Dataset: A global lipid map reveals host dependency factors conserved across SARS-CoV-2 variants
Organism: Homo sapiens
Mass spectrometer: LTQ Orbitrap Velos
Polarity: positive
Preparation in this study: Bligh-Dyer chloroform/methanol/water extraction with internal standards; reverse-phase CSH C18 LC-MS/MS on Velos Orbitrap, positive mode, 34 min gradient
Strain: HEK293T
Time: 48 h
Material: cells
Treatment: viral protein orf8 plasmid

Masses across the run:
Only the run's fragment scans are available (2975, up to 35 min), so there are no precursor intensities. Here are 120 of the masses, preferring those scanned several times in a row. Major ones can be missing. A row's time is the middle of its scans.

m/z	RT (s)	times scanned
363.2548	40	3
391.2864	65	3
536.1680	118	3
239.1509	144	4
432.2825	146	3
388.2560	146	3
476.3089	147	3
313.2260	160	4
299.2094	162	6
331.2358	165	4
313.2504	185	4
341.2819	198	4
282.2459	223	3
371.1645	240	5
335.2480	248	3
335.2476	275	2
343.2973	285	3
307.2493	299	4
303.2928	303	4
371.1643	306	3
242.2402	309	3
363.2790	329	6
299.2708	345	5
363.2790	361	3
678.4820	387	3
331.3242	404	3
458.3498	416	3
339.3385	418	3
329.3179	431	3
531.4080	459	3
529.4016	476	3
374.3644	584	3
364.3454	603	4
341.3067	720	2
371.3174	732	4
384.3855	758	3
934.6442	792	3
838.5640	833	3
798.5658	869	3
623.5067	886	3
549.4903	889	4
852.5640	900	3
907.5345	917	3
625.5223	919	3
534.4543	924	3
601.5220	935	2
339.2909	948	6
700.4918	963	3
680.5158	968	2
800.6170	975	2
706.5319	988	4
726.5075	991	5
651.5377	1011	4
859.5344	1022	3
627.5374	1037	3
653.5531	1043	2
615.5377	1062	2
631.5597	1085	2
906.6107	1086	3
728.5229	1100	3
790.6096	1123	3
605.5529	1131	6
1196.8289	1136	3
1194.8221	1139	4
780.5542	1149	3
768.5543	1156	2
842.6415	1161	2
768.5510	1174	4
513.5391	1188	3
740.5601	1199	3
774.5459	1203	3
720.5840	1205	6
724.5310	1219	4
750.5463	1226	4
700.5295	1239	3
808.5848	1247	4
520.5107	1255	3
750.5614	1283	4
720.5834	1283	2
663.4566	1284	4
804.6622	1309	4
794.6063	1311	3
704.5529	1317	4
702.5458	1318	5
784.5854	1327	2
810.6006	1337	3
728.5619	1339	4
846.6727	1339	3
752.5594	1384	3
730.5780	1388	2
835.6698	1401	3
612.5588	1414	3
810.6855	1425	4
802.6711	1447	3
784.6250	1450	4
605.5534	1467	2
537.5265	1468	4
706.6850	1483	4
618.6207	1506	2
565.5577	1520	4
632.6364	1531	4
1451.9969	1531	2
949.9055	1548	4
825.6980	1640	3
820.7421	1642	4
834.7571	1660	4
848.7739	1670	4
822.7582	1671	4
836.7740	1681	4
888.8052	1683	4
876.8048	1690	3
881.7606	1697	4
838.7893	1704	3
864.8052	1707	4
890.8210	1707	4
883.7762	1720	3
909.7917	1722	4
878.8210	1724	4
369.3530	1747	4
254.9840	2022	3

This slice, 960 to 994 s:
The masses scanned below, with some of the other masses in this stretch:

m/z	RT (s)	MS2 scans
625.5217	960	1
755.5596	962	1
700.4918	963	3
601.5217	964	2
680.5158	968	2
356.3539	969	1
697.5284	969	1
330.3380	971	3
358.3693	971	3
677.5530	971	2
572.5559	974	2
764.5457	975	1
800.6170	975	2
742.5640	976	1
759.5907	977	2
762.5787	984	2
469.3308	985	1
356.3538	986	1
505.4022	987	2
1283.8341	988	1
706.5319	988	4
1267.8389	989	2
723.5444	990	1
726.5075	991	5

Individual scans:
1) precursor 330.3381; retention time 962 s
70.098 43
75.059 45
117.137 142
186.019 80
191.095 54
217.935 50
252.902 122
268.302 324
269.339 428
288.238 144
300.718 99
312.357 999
Ion formula C20H44NO2+; adduct and structure open. Some main peaks are unassigned, so the spectrum may be mixed.

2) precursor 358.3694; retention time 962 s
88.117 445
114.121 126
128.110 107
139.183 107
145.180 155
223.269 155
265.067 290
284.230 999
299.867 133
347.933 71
Ion formula probably C22H48NO2+. Some main peaks are unassigned, so the spectrum may be mixed.

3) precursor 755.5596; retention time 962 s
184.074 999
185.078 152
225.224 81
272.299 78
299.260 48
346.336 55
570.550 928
Tentative formulas, best first: C45H75N2O7+, score 0.12. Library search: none.

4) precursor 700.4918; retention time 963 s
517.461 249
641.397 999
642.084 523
Ion formula C36H72NNaO8P+; adduct and structure open. This scan alone may not settle the call.

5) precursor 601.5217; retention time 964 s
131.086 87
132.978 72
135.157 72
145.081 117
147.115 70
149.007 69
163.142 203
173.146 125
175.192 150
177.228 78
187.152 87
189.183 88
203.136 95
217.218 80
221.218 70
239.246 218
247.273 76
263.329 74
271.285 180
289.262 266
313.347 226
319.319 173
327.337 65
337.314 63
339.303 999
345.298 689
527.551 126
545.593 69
Ion formula probably C39H69O4+.

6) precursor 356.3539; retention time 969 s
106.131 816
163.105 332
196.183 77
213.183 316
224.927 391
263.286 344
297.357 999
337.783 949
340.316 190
Ion formula C22H46NO2+; adduct and structure open. Some main peaks are unassigned, so the spectrum may be mixed.

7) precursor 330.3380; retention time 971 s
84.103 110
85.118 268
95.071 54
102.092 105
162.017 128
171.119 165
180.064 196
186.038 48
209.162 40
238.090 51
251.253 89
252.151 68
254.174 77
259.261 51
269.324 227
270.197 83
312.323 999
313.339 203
Ion formula probably C20H44NO2+. Some main peaks are unassigned, so the spectrum may be mixed.

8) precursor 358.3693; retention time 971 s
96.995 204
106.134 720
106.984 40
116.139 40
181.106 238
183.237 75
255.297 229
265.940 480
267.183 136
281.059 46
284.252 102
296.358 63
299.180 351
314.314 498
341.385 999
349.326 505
Ion formula probably C22H48NO2+.

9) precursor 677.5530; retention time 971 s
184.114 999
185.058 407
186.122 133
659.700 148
Ion formula probably C45H73O4+. This scan alone may not settle the call. Some main peaks are unassigned, so the spectrum may be mixed.

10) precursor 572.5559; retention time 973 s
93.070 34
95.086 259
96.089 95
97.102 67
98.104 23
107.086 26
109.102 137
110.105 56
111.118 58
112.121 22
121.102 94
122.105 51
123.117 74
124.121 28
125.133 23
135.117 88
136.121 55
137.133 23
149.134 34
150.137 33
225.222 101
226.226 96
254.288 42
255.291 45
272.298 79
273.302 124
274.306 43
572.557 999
Fragments with one fitting formula: 137.133 C10H17+, 135.117 C10H15+, 125.133 C9H17+, 123.117 C9H15+, 121.102 C9H13+, 111.118 C8H15+, 109.102 C8H13+, 107.086 C8H11+, 97.102 C7H13+, 95.086 C7H11+, 93.070 C7H9+. Formula: undetermined. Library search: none.

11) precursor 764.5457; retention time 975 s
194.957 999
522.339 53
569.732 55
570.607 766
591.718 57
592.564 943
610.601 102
Ion formula probably C40H79NO10P+. This scan alone may not settle the call.

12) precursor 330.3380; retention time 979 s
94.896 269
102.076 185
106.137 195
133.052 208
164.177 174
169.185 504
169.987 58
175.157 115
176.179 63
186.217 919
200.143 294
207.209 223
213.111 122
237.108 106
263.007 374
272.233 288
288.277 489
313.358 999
Ion formula probably C20H44NO2+. Some main peaks are unassigned, so the spectrum may be mixed.

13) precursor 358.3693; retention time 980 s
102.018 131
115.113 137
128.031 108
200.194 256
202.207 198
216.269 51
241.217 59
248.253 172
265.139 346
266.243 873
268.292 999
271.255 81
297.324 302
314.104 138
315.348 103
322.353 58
Ion formula probably C22H48NO2+.

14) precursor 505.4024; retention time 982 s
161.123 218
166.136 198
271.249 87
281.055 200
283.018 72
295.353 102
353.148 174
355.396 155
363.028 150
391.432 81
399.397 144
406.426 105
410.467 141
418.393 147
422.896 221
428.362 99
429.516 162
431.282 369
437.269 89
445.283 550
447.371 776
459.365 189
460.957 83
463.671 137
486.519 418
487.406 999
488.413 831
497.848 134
Ion formula probably C30H53N2O4+. This scan alone may not settle the call. Some main peaks are unassigned, so the spectrum may be mixed.

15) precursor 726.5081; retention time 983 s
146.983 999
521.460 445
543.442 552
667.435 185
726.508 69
C38H74NNaO8P+; most likely C38H74NO8P as [M+Na]+. No structure assigned. Likely class: Glycerophospholipids.
Fragment ions:
  146.983: C2H5NaO4P+
  521.460: C33H61O4+
  667.435: C35H65NaO8P+ (loss of C3H9N)
  726.508: C38H74NNaO8P+ (precursor)

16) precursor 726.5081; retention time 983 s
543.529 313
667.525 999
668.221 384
Ion formula probably C38H74NNaO8P+. This scan alone may not settle the call. Some main peaks are unassigned, so the spectrum may be mixed.

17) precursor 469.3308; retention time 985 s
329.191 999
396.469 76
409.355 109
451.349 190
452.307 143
Ion formula probably C28H46NaO4+. This scan alone may not settle the call. Some main peaks are unassigned, so the spectrum may be mixed.

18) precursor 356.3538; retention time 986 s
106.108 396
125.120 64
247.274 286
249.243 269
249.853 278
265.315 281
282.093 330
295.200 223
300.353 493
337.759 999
Ion formula probably C22H46NO2+. Some main peaks are unassigned, so the spectrum may be mixed.

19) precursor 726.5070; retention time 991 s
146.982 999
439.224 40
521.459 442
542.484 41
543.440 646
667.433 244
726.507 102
C38H74NNaO8P+; most likely C38H74NO8P as [M+Na]+. No structure assigned. Likely class: Glycerophospholipids.
Fragment ions:
  146.982: C2H5NaO4P+
  439.224: C21H37NaO6P+
  521.459: C33H61O4+
  543.440: C33H60NaO4+
  667.433: C35H65NaO8P+ (loss of C3H9N)
  726.507: C38H74NNaO8P+ (precursor)

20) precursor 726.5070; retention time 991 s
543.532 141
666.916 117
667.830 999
Ion formula probably C38H74NNaO8P+. This scan alone may not settle the call. Some main peaks are unassigned, so the spectrum may be mixed.

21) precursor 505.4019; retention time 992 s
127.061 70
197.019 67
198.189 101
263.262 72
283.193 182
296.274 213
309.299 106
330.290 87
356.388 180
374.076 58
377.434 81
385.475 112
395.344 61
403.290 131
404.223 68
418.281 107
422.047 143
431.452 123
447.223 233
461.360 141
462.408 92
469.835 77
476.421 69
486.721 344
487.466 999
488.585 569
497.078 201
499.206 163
Ion formula probably C30H53N2O4+. This scan alone may not settle the call.

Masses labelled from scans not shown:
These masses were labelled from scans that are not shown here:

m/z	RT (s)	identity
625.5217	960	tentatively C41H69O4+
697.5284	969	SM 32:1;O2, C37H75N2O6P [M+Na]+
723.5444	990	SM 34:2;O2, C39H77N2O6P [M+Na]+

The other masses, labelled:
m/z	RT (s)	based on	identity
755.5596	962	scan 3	no label
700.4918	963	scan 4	probably C36H72NNaO8P+
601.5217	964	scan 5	tentatively C39H69O4+
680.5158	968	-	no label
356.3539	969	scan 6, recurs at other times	probably C22H46NO2+ (the spectrum may be mixed) (perhaps background, or a peak's tail)
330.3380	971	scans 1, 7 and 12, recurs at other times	probably C20H44NO2+ (the spectrum may be mixed) (perhaps background, or a peak's tail)
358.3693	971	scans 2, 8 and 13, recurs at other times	tentatively C22H48NO2+ (the spectrum may be mixed) (perhaps background, or a peak's tail)
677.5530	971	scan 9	tentatively C45H73O4+ (the spectrum may be mixed)
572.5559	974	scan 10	no label
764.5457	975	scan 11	tentatively C40H79NO10P+
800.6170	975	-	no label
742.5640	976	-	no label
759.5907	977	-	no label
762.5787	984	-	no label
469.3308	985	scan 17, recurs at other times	tentatively C28H46NaO4+ (the spectrum may be mixed) (perhaps background, or a peak's tail)
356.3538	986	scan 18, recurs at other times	tentatively C22H46NO2+ (the spectrum may be mixed) (perhaps background, or a peak's tail)
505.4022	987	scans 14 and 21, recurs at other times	tentatively C30H53N2O4+ (the spectrum may be mixed) (perhaps background, or a peak's tail)
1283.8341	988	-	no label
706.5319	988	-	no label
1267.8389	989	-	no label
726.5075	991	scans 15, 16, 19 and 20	probably C38H74NO8P [M+Na]+